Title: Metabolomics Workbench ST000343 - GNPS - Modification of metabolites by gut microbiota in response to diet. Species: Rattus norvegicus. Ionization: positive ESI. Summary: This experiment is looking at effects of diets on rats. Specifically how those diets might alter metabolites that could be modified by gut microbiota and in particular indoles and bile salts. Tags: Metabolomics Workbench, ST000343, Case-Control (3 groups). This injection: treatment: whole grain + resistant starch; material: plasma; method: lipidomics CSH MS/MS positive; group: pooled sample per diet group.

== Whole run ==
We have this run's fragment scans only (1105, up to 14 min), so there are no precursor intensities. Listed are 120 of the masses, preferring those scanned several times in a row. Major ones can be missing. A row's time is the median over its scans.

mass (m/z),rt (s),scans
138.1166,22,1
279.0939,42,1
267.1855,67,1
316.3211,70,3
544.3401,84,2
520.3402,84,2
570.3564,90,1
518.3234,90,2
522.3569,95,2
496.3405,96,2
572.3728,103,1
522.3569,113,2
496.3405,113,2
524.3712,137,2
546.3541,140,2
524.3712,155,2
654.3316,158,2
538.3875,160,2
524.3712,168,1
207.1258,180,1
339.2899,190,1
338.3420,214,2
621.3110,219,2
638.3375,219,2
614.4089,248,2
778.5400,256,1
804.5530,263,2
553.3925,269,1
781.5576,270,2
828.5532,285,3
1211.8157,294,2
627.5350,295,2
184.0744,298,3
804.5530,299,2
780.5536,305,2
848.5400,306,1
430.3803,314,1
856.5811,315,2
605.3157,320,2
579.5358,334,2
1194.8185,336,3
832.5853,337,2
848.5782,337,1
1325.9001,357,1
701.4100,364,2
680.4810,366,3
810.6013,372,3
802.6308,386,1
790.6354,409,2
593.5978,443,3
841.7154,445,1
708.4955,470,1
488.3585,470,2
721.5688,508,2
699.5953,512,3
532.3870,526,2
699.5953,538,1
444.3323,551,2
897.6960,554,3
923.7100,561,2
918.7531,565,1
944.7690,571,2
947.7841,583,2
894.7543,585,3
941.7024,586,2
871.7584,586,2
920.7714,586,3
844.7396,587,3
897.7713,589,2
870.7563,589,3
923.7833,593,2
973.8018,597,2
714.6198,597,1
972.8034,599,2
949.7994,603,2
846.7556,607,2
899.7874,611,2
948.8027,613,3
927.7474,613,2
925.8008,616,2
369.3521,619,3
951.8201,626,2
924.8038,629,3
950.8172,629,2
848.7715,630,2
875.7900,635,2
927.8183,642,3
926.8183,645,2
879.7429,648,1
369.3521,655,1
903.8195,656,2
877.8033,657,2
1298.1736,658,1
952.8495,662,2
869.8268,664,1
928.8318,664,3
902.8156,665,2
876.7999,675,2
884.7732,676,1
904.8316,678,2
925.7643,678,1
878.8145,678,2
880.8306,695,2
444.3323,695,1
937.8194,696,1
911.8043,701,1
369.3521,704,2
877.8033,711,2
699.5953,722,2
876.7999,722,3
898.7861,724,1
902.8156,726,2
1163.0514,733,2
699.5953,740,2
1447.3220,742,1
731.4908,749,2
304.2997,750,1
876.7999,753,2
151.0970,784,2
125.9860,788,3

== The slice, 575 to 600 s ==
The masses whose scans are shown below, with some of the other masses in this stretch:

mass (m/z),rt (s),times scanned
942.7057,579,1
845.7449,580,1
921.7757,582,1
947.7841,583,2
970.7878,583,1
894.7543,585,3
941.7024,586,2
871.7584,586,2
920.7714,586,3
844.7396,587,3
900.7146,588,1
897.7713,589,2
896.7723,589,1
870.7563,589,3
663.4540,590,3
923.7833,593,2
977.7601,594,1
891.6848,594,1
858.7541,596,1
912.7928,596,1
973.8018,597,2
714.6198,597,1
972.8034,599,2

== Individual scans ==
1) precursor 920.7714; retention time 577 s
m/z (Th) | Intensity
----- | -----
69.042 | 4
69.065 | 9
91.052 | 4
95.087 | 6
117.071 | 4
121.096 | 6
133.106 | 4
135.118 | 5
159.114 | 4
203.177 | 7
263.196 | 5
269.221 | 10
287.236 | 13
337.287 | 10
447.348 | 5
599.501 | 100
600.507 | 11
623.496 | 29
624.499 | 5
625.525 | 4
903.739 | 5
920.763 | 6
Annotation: C59H102NO6+; most likely C59H98O6 as [M+NH4]+. No structure assigned. Confidence 0.99. Likely class: Glycerolipids.
Annotated peaks: 287.236 C20H31O+; 337.287 C25H37+; 599.501 C39H67O4+; 903.739 C59H99O6+ loss of NH3; 920.763 C59H102NO6+ (precursor)

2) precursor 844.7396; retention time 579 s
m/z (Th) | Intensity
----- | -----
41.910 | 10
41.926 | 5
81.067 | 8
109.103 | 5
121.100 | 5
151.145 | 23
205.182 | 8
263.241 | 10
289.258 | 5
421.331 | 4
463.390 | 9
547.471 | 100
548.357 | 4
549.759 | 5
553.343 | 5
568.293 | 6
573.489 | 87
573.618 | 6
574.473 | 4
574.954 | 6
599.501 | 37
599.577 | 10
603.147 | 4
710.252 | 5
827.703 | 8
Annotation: Lipid: TG 50:4 (C53H94O6, [M+NH4]+). Only the total of carbons and double bonds is known.
Annotated peaks: 121.100 C9H13+; 421.331 C26H45O4+; 547.471 C35H63O4+; 599.501 C39H67O4+; 599.577 C41H75O2+

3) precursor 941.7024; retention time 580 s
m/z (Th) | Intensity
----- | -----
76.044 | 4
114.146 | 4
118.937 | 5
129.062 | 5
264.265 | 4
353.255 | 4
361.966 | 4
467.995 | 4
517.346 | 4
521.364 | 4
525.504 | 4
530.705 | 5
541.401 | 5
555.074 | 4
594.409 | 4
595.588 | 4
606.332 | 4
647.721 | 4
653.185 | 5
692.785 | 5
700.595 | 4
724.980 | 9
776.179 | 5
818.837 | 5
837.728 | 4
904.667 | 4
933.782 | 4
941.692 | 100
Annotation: Appears at about the same time as scan 1, and together they fit one molecule, C59H98O6, as [M+NH4]+ there and [M+K]+ here. That would make the ion C59H98KO6+.

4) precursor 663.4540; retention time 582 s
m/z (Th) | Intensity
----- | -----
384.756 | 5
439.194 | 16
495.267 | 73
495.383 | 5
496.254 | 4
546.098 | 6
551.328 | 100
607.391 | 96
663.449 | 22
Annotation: [M+H]+ of C42H63O4P, probably Tris(2,4-di-tert-butylphenyl)phosphate, CC(C)(C)c1ccc(OP(=O)(Oc2ccc(C(C)(C)C)cc2C(C)(C)C)Oc2ccc(C(C)(C)C)cc2C(C)(C)C)c(C(C)(C)C)c1. Confidence 0.87. Likely class: Organic phosphoric acids and derivatives. This scan alone may not settle the call.
Annotated peaks: 551.328 C34H48O4P+; 607.391 C38H56O4P+ loss of C4H8; 663.449 C42H64O4P+ (precursor)
Chance of each structure for C42H63O4P [M+H]+: Tris(2,4-di-tert-butylphenyl)phosphate, CC(C)(C)c1ccc(OP(=O)(Oc2ccc(C(C)(C)C)cc2C(C)(C)C)Oc2ccc(C(C)(C)C)cc2C(C)(C)C)c(C(C)(C)C)c1: 87%; not listed: 13%

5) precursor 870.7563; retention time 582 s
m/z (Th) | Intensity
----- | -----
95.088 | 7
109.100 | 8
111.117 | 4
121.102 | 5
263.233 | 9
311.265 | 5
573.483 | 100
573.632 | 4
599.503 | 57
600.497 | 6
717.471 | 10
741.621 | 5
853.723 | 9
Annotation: [M+NH4]+ of TG 52:5, C55H96O6 (rule-based lipid annotation).
Annotated peaks: 111.117 C8H15+; 121.102 C9H13+; 573.632 C41H81+; 599.503 C39H67O4+; 600.497 C38H66NO4+; 853.723 C55H97O6+ loss of NH3

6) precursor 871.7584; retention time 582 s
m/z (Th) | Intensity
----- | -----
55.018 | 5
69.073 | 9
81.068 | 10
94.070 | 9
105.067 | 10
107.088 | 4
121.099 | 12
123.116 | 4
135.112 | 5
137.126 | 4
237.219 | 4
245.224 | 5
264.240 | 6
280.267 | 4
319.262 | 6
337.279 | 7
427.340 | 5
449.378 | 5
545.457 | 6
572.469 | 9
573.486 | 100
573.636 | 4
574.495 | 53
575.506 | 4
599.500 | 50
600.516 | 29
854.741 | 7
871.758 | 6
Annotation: Ion formula C55H100NO6+; adduct and structure open. Confidence 0.97. Likely class: Glycerolipids. What was isolated is the M+1 isotope of that ion.

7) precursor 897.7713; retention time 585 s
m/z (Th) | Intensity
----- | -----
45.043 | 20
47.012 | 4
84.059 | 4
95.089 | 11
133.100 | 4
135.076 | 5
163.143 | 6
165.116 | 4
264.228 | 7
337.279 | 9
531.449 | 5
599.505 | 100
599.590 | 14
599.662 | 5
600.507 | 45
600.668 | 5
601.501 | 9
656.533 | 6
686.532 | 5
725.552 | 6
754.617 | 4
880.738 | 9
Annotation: Ion formula C57H102NO6+; adduct and structure open. What was isolated is the M+1 isotope of that ion.

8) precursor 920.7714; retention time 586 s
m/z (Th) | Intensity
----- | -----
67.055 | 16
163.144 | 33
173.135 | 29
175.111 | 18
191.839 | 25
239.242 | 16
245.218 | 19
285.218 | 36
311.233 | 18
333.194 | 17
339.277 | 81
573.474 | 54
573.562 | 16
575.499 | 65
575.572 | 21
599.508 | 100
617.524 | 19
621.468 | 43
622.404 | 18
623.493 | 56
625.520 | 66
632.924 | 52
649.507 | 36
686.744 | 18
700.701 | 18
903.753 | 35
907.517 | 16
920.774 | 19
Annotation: Ion formula C59H102NO6+; adduct and structure open.

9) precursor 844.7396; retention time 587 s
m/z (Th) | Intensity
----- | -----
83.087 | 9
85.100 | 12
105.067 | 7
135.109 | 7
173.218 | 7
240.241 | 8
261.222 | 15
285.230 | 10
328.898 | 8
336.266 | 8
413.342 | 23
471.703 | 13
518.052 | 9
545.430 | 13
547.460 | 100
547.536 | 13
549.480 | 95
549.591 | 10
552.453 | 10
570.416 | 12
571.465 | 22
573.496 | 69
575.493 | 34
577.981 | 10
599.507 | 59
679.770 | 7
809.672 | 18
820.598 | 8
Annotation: Ion formula C53H98NO6+; adduct and structure open.

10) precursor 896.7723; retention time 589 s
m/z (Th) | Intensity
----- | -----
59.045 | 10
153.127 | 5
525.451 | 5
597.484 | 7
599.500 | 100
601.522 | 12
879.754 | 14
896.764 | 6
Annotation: Level 3: TG 54:6 | C57H98O6 | [M+NH4]+. Only the total of carbons and double bonds is known.
Annotated peaks: 153.127 C10H17O+; 525.451 C32H61O5+; 597.484 C39H65O4+; 599.500 C39H67O4+; 896.764 C57H102NO6+ (precursor)

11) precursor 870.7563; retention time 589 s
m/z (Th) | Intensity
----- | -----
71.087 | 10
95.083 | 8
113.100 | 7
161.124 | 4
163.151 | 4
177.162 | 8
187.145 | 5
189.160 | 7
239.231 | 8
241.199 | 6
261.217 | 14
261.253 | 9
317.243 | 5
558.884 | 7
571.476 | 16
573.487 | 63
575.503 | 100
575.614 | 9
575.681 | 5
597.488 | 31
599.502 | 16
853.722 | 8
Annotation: Level 3: TG 52:5 | C55H96O6 | [M+NH4]+.
Annotated peaks: 573.487 C37H65O4+; 575.503 C37H67O4+; 597.488 C39H65O4+; 599.502 C39H67O4+

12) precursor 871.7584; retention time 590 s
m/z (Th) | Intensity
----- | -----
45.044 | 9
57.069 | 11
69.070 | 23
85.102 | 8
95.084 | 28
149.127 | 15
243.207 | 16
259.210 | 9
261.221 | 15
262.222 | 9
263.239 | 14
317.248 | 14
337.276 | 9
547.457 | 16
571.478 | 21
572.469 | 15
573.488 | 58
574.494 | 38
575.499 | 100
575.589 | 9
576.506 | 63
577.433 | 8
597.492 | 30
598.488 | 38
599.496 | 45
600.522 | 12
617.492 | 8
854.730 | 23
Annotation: Ion formula C55H100NO6+; adduct and structure open. What was isolated is the M+1 isotope of that ion.

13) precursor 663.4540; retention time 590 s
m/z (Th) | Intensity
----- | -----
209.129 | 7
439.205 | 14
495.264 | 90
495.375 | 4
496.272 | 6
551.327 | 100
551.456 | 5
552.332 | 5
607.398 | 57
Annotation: [M+H]+ of C42H63O4P, probably Tris(2,4-di-tert-butylphenyl)phosphate, CC(C)(C)c1ccc(OP(=O)(Oc2ccc(C(C)(C)C)cc2C(C)(C)C)Oc2ccc(C(C)(C)C)cc2C(C)(C)C)c(C(C)(C)C)c1. Confidence 0.87. Likely class: Organic phosphoric acids and derivatives. This scan alone may not settle the call.
Annotated peaks: 209.129 C9H22O3P+; 495.264 C30H40O4P+; 551.327 C34H48O4P+
Chance of each structure for C42H63O4P [M+H]+: Tris(2,4-di-tert-butylphenyl)phosphate, CC(C)(C)c1ccc(OP(=O)(Oc2ccc(C(C)(C)C)cc2C(C)(C)C)Oc2ccc(C(C)(C)C)cc2C(C)(C)C)c(C(C)(C)C)c1: 87%; not listed: 13%

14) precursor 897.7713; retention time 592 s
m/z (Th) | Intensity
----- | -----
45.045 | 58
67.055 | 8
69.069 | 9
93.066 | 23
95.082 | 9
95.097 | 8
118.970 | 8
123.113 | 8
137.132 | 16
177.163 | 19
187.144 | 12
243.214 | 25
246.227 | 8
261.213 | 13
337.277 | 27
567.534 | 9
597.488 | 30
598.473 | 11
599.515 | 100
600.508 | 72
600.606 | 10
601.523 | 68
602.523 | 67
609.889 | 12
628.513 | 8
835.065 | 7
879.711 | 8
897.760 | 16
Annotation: Ion formula probably C57H102NO6+. What was isolated is the M+1 isotope of that ion.

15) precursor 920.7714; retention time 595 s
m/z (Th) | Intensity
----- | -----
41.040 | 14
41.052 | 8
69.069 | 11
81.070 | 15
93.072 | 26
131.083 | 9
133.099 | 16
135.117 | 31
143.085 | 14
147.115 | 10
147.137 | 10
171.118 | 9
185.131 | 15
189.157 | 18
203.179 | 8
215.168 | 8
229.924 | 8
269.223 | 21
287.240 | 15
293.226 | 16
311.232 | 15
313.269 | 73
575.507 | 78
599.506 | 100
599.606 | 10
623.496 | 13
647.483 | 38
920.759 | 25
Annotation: Ion formula C59H102NO6+; adduct and structure open.

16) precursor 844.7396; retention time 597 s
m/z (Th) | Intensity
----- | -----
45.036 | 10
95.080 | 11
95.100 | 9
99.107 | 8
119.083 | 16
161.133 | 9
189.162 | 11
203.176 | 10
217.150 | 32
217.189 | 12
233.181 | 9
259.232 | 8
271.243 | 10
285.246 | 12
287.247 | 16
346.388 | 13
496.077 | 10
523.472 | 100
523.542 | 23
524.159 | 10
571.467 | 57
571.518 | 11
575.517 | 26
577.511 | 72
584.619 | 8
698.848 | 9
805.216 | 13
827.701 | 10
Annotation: C53H98NO6+; most likely C53H94O6 as [M+NH4]+. No structure assigned.

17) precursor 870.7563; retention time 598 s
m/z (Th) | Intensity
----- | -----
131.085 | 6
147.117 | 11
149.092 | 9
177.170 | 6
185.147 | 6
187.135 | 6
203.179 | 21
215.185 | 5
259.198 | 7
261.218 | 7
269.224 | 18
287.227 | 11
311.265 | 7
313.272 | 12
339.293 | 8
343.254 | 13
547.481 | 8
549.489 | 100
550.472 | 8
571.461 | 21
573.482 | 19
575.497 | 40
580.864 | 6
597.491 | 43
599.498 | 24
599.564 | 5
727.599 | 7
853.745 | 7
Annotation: Ion formula C55H100NO6+; adduct and structure open.

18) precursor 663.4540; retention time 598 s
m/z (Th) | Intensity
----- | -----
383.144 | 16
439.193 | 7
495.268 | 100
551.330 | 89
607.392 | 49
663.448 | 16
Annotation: Ion formula C42H64O4P+; adduct and structure open. This scan alone may not settle the call.

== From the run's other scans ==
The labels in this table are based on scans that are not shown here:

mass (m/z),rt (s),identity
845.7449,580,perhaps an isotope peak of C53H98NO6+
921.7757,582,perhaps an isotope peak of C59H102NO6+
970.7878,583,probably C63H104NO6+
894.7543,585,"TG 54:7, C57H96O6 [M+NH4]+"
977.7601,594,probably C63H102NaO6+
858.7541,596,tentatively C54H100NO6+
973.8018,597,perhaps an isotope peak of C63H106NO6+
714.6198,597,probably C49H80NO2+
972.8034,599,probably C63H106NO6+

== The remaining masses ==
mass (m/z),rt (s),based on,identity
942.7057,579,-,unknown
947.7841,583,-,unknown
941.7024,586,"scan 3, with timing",probably [M+K]+ of the molecule that gives 920.7714 (C59H98O6)
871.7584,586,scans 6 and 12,perhaps an isotope peak of C55H100NO6+
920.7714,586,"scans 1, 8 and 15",probably C59H98O6 [M+NH4]+
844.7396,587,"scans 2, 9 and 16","TG 50:4, C53H94O6 [M+NH4]+"
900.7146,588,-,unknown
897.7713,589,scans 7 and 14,perhaps an isotope peak of C57H102NO6+
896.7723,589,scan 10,"TG 54:6, C57H98O6 [M+NH4]+"
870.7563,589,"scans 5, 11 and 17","TG 52:5, C55H96O6 [M+NH4]+"
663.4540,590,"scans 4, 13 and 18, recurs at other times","likely Tris(2,4-di-tert-butylphenyl)phosphate, C42H63O4P [M+H]+, usually a lab contaminant (perhaps background, or a peak's tail)"
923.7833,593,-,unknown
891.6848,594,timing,probably [M+K]+ of the molecule that gives 870.7563 (TG 52:5)
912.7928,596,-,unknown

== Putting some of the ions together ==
- At 586 s, 2 masses probably come from one molecule, C59H98O6: 920.7714 [M+NH4]+ and 941.7024 [M+K]+.
- At 589 s, 2 masses probably come from one molecule, TG 52:5 (C55H96O6): 870.7563 [M+NH4]+ and 891.6848 [M+K]+.